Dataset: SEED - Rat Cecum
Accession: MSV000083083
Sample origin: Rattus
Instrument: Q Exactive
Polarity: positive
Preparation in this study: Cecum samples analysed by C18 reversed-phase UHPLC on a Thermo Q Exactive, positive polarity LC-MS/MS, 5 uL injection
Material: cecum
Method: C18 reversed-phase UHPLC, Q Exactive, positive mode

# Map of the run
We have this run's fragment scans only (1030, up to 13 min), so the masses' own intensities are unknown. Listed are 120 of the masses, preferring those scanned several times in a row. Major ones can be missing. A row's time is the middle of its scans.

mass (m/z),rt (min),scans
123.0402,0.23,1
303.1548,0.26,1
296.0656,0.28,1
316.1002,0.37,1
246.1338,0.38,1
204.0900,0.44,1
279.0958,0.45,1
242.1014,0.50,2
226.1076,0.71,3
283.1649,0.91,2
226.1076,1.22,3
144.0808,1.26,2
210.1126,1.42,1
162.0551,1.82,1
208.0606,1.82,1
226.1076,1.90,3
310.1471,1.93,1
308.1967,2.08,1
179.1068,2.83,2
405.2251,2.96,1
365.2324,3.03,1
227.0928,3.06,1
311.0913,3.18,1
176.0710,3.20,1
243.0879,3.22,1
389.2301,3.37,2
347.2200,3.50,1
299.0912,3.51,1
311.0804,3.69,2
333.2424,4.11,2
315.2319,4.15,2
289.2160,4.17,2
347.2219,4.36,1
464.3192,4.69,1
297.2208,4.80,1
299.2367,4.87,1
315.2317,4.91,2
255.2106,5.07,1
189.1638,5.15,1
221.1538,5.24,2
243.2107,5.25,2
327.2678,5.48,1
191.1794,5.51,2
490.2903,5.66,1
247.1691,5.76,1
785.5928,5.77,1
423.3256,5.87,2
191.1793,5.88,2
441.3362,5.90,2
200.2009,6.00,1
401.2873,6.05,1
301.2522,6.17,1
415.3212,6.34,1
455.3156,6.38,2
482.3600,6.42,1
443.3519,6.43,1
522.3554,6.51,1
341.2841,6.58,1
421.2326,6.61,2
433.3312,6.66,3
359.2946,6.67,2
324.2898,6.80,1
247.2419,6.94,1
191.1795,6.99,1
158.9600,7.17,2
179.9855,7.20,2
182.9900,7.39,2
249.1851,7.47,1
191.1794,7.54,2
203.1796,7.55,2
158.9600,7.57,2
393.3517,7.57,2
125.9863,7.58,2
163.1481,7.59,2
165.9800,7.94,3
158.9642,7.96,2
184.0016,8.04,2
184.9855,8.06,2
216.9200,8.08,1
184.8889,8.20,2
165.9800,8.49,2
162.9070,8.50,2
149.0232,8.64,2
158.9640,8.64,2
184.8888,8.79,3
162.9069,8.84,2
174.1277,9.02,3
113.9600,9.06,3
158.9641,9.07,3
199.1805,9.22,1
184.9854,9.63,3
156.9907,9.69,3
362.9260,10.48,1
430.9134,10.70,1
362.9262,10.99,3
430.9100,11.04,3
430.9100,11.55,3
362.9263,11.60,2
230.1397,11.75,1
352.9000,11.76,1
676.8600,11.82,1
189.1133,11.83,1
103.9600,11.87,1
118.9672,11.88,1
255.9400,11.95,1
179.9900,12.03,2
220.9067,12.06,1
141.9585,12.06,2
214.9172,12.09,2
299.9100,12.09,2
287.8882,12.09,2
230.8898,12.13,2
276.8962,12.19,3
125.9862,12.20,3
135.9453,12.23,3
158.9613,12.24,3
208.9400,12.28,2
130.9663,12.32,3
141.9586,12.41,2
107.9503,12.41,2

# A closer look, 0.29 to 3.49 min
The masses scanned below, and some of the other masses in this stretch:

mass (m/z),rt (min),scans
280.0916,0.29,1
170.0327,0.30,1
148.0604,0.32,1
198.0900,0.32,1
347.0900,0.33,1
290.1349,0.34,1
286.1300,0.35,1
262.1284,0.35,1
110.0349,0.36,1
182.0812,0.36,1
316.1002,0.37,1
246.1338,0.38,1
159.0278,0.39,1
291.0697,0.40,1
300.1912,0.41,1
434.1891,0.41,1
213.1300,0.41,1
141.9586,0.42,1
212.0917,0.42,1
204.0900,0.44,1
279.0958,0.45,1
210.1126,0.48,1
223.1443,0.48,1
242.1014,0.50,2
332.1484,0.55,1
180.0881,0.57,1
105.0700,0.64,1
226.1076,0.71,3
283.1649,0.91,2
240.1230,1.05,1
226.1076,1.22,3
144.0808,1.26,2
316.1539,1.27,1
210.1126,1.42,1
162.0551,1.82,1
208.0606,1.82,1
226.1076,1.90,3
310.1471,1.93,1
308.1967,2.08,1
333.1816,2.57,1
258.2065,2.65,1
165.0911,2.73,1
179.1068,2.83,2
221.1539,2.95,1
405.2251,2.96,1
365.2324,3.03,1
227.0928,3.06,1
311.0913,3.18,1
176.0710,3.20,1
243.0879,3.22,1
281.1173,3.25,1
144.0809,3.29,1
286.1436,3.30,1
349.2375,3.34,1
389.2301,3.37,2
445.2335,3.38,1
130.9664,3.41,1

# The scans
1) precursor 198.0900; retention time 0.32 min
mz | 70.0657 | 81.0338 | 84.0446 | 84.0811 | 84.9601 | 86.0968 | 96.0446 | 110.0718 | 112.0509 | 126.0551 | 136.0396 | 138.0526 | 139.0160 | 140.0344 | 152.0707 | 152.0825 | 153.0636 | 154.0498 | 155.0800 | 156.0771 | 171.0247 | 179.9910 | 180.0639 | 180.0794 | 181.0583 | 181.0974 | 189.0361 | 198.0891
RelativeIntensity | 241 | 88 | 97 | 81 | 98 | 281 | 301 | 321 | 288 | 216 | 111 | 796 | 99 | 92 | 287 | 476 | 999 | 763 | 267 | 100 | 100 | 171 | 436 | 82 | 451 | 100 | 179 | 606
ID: C8H12N3O3+; most likely C8H11N3O3 as [M+H]+. No structure assigned.

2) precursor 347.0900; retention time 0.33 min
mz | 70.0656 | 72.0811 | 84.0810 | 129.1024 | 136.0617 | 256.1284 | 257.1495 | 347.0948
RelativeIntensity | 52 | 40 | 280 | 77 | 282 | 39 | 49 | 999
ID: Fragments with one fitting formula: 136.0617 C5H6N5+, 129.1024 C6H13N2O+, 84.0810 C5H10N+, 72.0811 C4H10N+, 70.0656 C4H8N+. Possible markers: 136.0617 (protonated adenine), 84.0810 (lysine or pipecolate immonium), 70.0656 (proline immonium). No formula scored well. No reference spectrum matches.

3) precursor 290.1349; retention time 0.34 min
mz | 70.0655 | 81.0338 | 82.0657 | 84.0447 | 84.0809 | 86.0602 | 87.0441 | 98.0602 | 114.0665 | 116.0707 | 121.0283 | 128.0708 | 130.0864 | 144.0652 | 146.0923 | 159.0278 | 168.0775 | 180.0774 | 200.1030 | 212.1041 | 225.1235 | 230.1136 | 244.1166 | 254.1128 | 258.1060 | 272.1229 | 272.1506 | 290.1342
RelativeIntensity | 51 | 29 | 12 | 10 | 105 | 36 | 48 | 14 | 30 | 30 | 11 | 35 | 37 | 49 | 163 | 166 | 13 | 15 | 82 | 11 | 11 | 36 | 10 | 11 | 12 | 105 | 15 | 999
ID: Best ion formula, uncertain: C11H20N3O6+. This scan alone may not settle the call.
Peak assignments: m/z 70.0655 C4H8N+ | m/z 81.0338 C5H5O+ | m/z 82.0657 C5H8N+ | m/z 84.0447 C4H6NO+ | m/z 84.0809 C5H10N+ | m/z 86.0602 C4H8NO+ | m/z 87.0441 C4H7O2+ | m/z 98.0602 C5H8NO+ (loss of C6H12N2O5) | m/z 114.0665 C4H8N3O+ (loss of C7H12O5) | m/z 116.0707 C5H10NO2+ (loss of C6H10N2O4) | m/z 121.0283 C7H5O2+ | m/z 128.0708 C6H10NO2+ (loss of C5H10N2O4) | m/z 130.0864 C6H12NO2+ (loss of C5H8N2O4) | m/z 144.0652 C6H10NO3+ (loss of C5H10N2O3) | m/z 146.0923 C5H12N3O2+ (loss of C6H8O4) | m/z 159.0278 C4H5N3O4+• | m/z 168.0775 C7H10N3O2+ (loss of C4H10O4) | m/z 180.0774 C8H10N3O2+ | m/z 200.1030 C8H14N3O3+ (loss of C3H6O3) | m/z 230.1136 C9H16N3O4+ (loss of C2H4O2) | m/z 254.1128 C11H16N3O4+ (loss of 2 H2O) | m/z 290.1342 precursor

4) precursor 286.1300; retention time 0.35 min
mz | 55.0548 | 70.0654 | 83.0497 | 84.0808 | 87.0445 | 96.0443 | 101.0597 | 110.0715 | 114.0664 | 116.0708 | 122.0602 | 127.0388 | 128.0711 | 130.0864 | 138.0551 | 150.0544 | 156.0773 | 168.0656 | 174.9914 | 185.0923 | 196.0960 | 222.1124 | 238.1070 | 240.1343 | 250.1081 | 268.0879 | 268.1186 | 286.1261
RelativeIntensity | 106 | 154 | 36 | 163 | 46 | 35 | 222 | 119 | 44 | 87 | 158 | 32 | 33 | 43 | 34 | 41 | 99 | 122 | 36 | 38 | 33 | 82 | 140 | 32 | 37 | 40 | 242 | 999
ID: Precursor loses H2O to 268.1186, 2 H2O to 250.1081, C8H13NO5 to 83.0497. Fragments with one fitting formula: 168.0656 C8H10NO3+, 138.0551 C7H8NO2+, 130.0864 C6H12NO2+, 128.0711 C6H10NO2+, 127.0388 C6H7O3+, 122.0602 C7H8NO+, 116.0708 C5H10NO2+, 114.0664 C4H8N3O+, 110.0715 C5H8N3+, 101.0597 C5H9O2+, 96.0443 C5H6NO+, 87.0445 C4H7O2+, 84.0808 C5H10N+, 70.0654 C4H8N+. Possible markers: 110.0715 (histidine immonium), 84.0808 (lysine or pipecolate immonium), 70.0654 (proline immonium). Ranked ion formulas (unconfirmed): C14H16N5O2+, score 0.49. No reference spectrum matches.

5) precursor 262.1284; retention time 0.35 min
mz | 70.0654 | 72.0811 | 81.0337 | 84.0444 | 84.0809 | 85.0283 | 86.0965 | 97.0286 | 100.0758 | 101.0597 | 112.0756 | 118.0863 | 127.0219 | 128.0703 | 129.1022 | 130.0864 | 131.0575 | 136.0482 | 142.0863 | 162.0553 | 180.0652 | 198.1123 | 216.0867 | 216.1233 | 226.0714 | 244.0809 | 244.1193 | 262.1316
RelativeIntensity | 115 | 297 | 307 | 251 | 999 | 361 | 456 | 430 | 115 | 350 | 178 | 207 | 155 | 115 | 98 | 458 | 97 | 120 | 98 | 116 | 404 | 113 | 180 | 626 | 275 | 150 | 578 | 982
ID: Precursor loses CH2O2 to 216.1233, C2H6O to 216.0867, C5H8O4 to 130.0864, C6H8O6 to 86.0965. Fragments with one fitting formula: 142.0863 C7H12NO2+, 130.0864 C6H12NO2+, 129.1022 C6H13N2O+, 128.0703 C6H10NO2+, 118.0863 C5H12NO2+, 112.0756 C6H10NO+, 101.0597 C5H9O2+, 100.0758 C5H10NO+, 97.0286 C5H5O2+, 86.0965 C5H12N+, 85.0283 C4H5O2+, 84.0809 C5H10N+, 84.0444 C4H6NO+, 81.0337 C5H5O+, 72.0811 C4H10N+, 70.0654 C4H8N+. Possible markers: 86.0965 (leucine or isoleucine immonium), 84.0809 (lysine or pipecolate immonium), 84.0444 (glutamate or glutamine fragment). No formula scored well. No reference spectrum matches.

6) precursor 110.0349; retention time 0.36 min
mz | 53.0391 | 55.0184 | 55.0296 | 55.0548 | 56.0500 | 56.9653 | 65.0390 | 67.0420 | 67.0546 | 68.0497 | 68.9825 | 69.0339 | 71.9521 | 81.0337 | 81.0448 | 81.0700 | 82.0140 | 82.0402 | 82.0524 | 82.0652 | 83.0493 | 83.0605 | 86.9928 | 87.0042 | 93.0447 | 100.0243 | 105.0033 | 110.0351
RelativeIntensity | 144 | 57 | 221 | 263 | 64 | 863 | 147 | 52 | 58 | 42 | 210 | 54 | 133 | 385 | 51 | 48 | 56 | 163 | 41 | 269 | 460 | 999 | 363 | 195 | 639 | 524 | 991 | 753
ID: Best ion formula, uncertain: C4H4N3O+. The call may need more than this one scan. Some main peaks are unassigned, so the spectrum may be mixed.

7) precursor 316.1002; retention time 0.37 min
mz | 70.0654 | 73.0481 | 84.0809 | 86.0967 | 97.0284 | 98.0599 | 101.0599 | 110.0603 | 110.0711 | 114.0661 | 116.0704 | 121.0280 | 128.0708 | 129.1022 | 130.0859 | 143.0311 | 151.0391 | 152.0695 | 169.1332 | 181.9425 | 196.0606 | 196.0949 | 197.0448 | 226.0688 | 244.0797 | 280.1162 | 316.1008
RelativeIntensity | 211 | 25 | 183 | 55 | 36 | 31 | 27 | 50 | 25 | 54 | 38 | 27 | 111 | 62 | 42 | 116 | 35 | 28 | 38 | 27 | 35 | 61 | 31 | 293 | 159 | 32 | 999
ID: Likely N-Acetylmuramic Acid, CC(=O)NC1C(O)OC(CO)C(O)C1OC(C)C(=O)O (C11H19NO8, [M+Na]+). Likely class: Organooxygen compounds.
Possible structures for C11H19NO8 [M+Na]+ (probability): N-Acetylmuramic Acid, CC(=O)NC1C(O)OC(CO)C(O)C1OC(C)C(=O)O (0.86) | none of these (0.14)
Peak assignments: m/z 70.0654 C4H8N+ | m/z 84.0809 C5H10N+ | m/z 86.0967 C5H12N+ | m/z 97.0284 C5H5O2+ | m/z 98.0599 C5H8NO+ | m/z 101.0599 C5H9O2+ | m/z 110.0603 C6H8NO+ | m/z 116.0704 C5H10NO2+ | m/z 121.0280 C7H5O2+ | m/z 128.0708 C6H10NO2+ (loss of C5H9NaO6) | m/z 130.0859 C6H12NO2+ (loss of C5H7NaO6) | m/z 143.0311 C4H8NaO4+ (loss of C7H11NO4) | m/z 151.0391 C8H7O3+ | m/z 196.0606 C9H10NO4+ | m/z 196.0949 C8H15NNaO3+ (loss of C3H4O5) | m/z 197.0448 C9H9O5+ | m/z 226.0688 C8H13NNaO5+ (loss of C3H6O3) | m/z 244.0797 C8H15NNaO6+ (loss of C3H4O2) | m/z 316.1008 precursor

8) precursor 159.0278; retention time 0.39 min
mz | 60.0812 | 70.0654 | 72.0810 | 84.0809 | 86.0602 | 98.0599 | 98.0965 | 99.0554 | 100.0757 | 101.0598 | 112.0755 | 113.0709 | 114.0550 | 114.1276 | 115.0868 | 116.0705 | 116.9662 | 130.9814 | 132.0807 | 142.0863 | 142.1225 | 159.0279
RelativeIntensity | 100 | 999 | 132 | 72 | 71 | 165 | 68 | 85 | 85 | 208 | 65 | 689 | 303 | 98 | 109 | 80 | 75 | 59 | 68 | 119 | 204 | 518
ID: Best ion formula, uncertain: C5H4N4NaO+. May be an in-source fragment. Some main peaks are unassigned, so the spectrum may be mixed.

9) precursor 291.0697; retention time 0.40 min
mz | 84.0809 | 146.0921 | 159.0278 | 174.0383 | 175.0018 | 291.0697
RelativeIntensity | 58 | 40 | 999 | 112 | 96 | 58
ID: Likely Inosine, O=c1nc[nH]c2c1ncn2C1OC(CO)C(O)C1O (C10H12N4O5, [M+Na]+). Likely class: Purine nucleosides.
Possible structures for C10H12N4O5 [M+Na]+ (probability): Inosine, O=c1nc[nH]c2c1ncn2C1OC(CO)C(O)C1O (0.81) | none of these (0.19)
Peak assignments: m/z 84.0809 C5H10N+ | m/z 159.0278 C5H4N4NaO+ (loss of C5H8O4) | m/z 291.0697 precursor

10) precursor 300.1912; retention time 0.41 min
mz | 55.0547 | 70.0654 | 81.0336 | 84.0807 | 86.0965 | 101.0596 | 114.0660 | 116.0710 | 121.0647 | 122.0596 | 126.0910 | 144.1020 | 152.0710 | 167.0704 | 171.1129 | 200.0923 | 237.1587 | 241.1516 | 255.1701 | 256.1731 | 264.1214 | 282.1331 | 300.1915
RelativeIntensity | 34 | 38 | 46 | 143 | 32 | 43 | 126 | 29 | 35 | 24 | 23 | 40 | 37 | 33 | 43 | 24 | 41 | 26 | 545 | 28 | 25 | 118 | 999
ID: Precursor loses CH3NO to 255.1701. Fragments with one fitting formula: 171.1129 C8H15N2O2+, 167.0704 C9H11O3+, 152.0710 C8H10NO2+, 144.1020 C7H14NO2+, 121.0647 C8H9O+, 116.0710 C5H10NO2+, 114.0660 C4H8N3O+, 101.0596 C5H9O2+, 86.0965 C5H12N+, 84.0807 C5H10N+, 81.0336 C5H5O+, 70.0654 C4H8N+. Possible markers: 84.0807 (lysine or pipecolate immonium). No formula scored well. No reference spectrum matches.

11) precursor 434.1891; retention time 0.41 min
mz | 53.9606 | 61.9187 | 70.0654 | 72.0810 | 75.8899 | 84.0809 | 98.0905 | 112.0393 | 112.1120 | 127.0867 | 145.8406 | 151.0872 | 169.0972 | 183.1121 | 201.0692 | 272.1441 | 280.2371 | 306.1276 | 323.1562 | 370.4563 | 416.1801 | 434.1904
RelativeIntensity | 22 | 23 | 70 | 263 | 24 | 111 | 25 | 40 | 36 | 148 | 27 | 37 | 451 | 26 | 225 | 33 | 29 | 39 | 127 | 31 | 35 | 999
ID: Best ion formula, uncertain: C17H32N5O4S2+.
Peak assignments: m/z 70.0654 C4H8N+ | m/z 72.0810 C4H10N+ | m/z 84.0809 C5H10N+ | m/z 112.0393 C5H6NO2+ | m/z 112.1120 C7H14N+ | m/z 127.0867 C6H11N2O+ | m/z 151.0872 C8H11N2O+ | m/z 169.0972 C8H13N2O2+ | m/z 183.1121 C9H15N2O2+ | m/z 306.1276 C15H20N3O2S+ | m/z 323.1562 C12H27N4O2S2+ (loss of C5H5NO2) | m/z 434.1904 precursor

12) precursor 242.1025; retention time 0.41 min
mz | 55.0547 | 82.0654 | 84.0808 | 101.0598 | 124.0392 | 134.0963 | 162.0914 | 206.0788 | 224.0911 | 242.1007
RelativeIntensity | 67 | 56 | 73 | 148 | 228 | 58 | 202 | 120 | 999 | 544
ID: Precursor loses H2O to 224.0911. Ranked ion formulas (unconfirmed): C11H16NO5+, score 0.88. The first would be C11H15NO5 as [M+H]+. If C11H16NO5+: fragment formulas: 224.0911 C11H14NO4+, 162.0914 C10H12NO+, 134.0963 C9H12N+, 124.0392 C6H6NO2+, 101.0598 C5H9O2+, 84.0808 C5H10N+, 82.0654 C5H8N+, 55.0547 C4H7+. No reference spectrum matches. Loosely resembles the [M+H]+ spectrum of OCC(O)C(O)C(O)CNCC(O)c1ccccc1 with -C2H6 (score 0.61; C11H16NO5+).

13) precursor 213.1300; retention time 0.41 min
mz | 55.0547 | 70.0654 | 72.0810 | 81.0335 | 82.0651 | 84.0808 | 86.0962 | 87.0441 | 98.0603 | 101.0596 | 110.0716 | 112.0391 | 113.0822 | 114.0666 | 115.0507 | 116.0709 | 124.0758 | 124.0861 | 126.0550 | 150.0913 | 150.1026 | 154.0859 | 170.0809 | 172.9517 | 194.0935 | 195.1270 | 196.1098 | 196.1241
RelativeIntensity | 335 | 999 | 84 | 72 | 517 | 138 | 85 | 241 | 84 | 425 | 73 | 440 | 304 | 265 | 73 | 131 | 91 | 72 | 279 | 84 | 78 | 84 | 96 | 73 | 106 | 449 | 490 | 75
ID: Fragments with one fitting formula: 86.0962 C5H12N+, 81.0335 C5H5O+, 55.0547 C4H7+. No formula scored well. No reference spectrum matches.

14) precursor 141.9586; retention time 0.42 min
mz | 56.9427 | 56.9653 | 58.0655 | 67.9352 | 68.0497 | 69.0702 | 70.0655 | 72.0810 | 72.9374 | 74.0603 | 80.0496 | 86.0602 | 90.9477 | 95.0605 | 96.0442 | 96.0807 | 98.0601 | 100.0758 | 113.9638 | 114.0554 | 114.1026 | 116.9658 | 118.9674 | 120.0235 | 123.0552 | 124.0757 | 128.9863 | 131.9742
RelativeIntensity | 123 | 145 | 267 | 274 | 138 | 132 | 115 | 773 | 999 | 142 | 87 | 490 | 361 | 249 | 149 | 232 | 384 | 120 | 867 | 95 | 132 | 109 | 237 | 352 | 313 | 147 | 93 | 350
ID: Likely iron adduct ion: FeC3H4NO2+. This scan alone may not settle the call.

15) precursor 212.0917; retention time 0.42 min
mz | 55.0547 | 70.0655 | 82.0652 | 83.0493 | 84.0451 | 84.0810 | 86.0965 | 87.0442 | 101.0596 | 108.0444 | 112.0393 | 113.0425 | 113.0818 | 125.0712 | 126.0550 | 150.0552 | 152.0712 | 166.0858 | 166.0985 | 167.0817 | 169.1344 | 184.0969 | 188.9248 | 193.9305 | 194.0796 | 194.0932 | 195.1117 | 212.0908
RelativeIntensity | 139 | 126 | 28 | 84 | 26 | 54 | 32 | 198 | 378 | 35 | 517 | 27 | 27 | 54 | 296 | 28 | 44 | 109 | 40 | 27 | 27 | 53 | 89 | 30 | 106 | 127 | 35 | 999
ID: C10H14NO4+; most likely C10H13NO4 as [M+H]+. No structure assigned.
Peak assignments: m/z 55.0547 C4H7+ (loss of C6H7NO4) | m/z 70.0655 C4H8N+ (loss of C6H6O4) | m/z 82.0652 C5H8N+ (loss of C5H6O4) | m/z 83.0493 C5H7O+ (loss of C5H7NO3) | m/z 84.0451 C4H6NO+ (loss of C6H8O3) | m/z 84.0810 C5H10N+ (loss of C5H4O4) | m/z 87.0442 C4H7O2+ (loss of C6H7NO2) | m/z 101.0596 C5H9O2+ (loss of C5H5NO2) | m/z 108.0444 C6H6NO+ (loss of C4H8O3) | m/z 112.0393 C5H6NO2+ (loss of C5H8O2) | m/z 126.0550 C6H8NO2+ (loss of C4H6O2) | m/z 150.0552 C8H8NO2+ (loss of C2H6O2) | m/z 152.0712 C8H10NO2+ (loss of C2H4O2) | m/z 166.0858 C9H12NO2+ (loss of CH2O2) | m/z 184.0969 C9H14NO3+ (loss of CO) | m/z 212.0908 precursor

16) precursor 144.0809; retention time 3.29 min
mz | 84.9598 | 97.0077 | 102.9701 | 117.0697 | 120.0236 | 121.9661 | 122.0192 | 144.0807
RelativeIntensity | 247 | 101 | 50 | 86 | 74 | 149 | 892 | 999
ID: The ion is C10H10N+. May be an in-source fragment. Some main peaks are unassigned, so the spectrum may be mixed.

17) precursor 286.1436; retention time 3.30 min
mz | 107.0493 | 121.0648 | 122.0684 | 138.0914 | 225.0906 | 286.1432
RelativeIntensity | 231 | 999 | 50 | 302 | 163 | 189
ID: Likely 3-(4-hydroxyphenyl)-N-[2-(4-hydroxyphenyl)ethyl]propanamide, O=C(CCc1ccc(O)cc1)NCCc1ccc(O)cc1 (C17H19NO3, [M+H]+). Likely class: Phenols.
Possible structures for C17H19NO3 [M+H]+ (probability): 3-(4-hydroxyphenyl)-N-[2-(4-hydroxyphenyl)ethyl]propanamide, O=C(CCc1ccc(O)cc1)NCCc1ccc(O)cc1 (0.72) | none of these (0.28)
Peak assignments: m/z 107.0493 C7H7O+ hydroxybenzyl | m/z 121.0648 C8H9O+ from *CCc1ccc(O)cc1 | m/z 138.0914 C8H12NO+ from *NCCc1ccc(O)cc1 | m/z 225.0906 C15H13O2+ (loss of C2H7NO) | m/z 286.1432 precursor

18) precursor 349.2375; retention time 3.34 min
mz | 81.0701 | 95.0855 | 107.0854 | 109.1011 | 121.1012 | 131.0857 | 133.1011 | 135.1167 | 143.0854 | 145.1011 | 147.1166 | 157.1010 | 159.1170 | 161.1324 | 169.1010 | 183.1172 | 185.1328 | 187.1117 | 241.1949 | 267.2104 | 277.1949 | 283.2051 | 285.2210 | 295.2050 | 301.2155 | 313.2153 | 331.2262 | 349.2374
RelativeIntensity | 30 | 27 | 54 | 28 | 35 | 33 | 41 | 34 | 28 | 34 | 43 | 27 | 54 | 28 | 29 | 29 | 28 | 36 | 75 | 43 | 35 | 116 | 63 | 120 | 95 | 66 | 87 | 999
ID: [M+H]+ of C21H32O4; best candidate, uncertain: Alfadolone, CC12CC(=O)C3C(CCC4CC(O)CCC43C)C1CCC2C(=O)CO. Likely class: Steroids and steroid derivatives.
Possible structures for C21H32O4 [M+H]+ (probability): Alfadolone, CC12CC(=O)C3C(CCC4CC(O)CCC43C)C1CCC2C(=O)CO (0.61) | CC(=O)C1(O)CCC2C3CCC4CC(O)CCC4(C)C3C(=O)CC21C (0.07) | CC12CCCCC1CCC1C2C2CC3(C(O)O2)C(C(=O)CO)CCC13 (0.05) | CC12CCC(O)CC1CCC1C2C(=O)CC2(C)C1CCC(=O)C2(C)O (0.04) | none of these (0.23)
Peak assignments: m/z 81.0701 C6H9+ | m/z 95.0855 C7H11+ | m/z 107.0854 C8H11+ | m/z 109.1011 C8H13+ | m/z 121.1012 C9H13+ | m/z 131.0857 C10H11+ | m/z 133.1011 C10H13+ | m/z 135.1167 C10H15+ | m/z 143.0854 C11H11+ | m/z 145.1011 C11H13+ | m/z 147.1166 C11H15+ | m/z 157.1010 C12H13+ (loss of C9H20O4) | m/z 159.1170 C12H15+ (loss of C9H18O4) | m/z 161.1324 C12H17+ (loss of C9H16O4) | m/z 169.1010 C13H13+ | m/z 183.1172 C14H15+ | m/z 185.1328 C14H17+ (loss of C7H16O4) | m/z 187.1117 C13H15O+ (loss of C8H18O3) | m/z 241.1949 C18H25+ (loss of C3H8O4) | m/z 267.2104 C20H27+ | m/z 277.1949 C21H25+ | m/z 283.2051 C20H27O+ | m/z 285.2210 C20H29O+ (loss of CH2O2 + H2O) | m/z 295.2050 C21H27O+ (loss of 3 H2O) | m/z 301.2155 C20H29O2+ (loss of CH4O2) | m/z 331.2262 C21H31O3+ (loss of H2O) | m/z 349.2374 precursor

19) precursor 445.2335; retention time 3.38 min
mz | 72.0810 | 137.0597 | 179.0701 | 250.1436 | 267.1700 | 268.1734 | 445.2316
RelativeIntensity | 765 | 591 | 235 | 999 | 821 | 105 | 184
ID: [M+H]+ of C24H32N2O6; best candidate, uncertain: JBIR-94, COc1cc(CCC(=O)NCCCCNC(=O)CCc2ccc(O)c(OC)c2)ccc1O. Likely class: Phenols.
Possible structures for C24H32N2O6 [M+H]+ (probability): JBIR-94, COc1cc(CCC(=O)NCCCCNC(=O)CCc2ccc(O)c(OC)c2)ccc1O (0.70) | none of these (0.30)
Peak assignments: m/z 72.0810 C4H10N+ | m/z 137.0597 C8H9O2+ | m/z 179.0701 C10H11O3+ | m/z 250.1436 C14H20NO3+ (loss of C10H13NO3) | m/z 267.1700 C14H23N2O3+ (loss of C10H10O3) | m/z 445.2316 precursor

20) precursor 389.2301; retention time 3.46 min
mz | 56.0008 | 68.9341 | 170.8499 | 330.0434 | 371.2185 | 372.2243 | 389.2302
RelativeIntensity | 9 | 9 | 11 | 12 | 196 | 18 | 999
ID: [M+Na]+ of C21H34O5; best candidate, uncertain: Arbaprostil, CCCCCC(C)(O)C=CC1C(O)CC(=O)C1CC=CCCCC(=O)O. Likely class: Fatty Acyls.
Possible structures for C21H34O5 [M+Na]+ (probability): Arbaprostil, CCCCCC(C)(O)C=CC1C(O)CC(=O)C1CC=CCCCC(=O)O (0.55) | 15(R)-15-methyl Prostaglandin D2, CCCCCC(C)(O)C=CC1C(=O)CC(O)C1CC=CCCCC(=O)O (0.07) | CCCCC(C)C(O)C=CC1C(O)CC(=O)C1CC=CCCCC(=O)O (0.04) | none of these (0.34)
Peak assignments: m/z 371.2185 C21H32NaO4+ (loss of H2O) | m/z 389.2302 precursor

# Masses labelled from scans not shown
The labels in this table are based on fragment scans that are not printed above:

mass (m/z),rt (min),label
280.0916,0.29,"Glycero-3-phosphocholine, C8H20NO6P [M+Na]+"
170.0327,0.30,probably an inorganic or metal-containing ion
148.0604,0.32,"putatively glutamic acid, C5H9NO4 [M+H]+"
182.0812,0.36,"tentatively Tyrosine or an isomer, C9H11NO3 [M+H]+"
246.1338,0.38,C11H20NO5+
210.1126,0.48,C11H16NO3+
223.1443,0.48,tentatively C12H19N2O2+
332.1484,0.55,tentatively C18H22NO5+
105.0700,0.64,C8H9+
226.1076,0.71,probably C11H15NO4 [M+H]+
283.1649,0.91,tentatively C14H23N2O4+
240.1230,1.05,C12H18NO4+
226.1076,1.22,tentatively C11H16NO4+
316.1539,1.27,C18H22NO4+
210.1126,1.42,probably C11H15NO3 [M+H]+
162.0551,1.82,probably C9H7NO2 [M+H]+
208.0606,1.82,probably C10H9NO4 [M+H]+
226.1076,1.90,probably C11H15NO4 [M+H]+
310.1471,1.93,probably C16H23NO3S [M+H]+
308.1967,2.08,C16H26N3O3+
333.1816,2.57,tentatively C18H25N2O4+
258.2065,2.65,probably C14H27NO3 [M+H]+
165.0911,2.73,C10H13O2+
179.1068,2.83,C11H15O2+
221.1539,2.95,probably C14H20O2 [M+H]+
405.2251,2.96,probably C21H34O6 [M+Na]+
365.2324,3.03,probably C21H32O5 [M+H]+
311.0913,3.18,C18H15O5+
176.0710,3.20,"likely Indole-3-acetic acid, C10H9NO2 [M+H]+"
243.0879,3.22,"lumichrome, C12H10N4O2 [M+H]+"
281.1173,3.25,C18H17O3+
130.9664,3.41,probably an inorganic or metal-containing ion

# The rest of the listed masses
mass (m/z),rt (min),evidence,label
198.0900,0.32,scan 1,probably C8H11N3O3 [M+H]+
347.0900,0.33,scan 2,unknown
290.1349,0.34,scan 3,tentatively C11H20N3O6+
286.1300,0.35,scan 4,unknown
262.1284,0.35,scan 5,unknown
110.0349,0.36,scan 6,tentatively C4H4N3O+ (the spectrum may be mixed)
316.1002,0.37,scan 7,"likely N-Acetylmuramic Acid, C11H19NO8 [M+Na]+"
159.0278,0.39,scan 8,tentatively C5H4N4NaO+ (the spectrum may be mixed)
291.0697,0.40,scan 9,"likely Inosine, C10H12N4O5 [M+Na]+"
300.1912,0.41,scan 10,unknown
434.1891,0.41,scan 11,tentatively C17H32N5O4S2+
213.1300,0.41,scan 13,unknown
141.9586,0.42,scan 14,probably an iron adduct ion
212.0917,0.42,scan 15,probably C10H13NO4 [M+H]+
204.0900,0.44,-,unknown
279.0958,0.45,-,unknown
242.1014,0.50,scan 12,unknown
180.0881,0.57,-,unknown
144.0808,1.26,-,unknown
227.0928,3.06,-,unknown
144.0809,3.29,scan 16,probably C10H10N+ (the spectrum may be mixed)
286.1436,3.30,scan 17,"likely 3-(4-hydroxyphenyl)-N-[2-(4-hydroxyphenyl)ethyl]propanamide, C17H19NO3 [M+H]+"
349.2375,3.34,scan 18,"tentatively Alfadolone, C21H32O4 [M+H]+"
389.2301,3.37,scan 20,"tentatively Arbaprostil, C21H34O5 [M+Na]+"
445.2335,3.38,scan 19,"tentatively JBIR-94, C24H32N2O6 [M+H]+"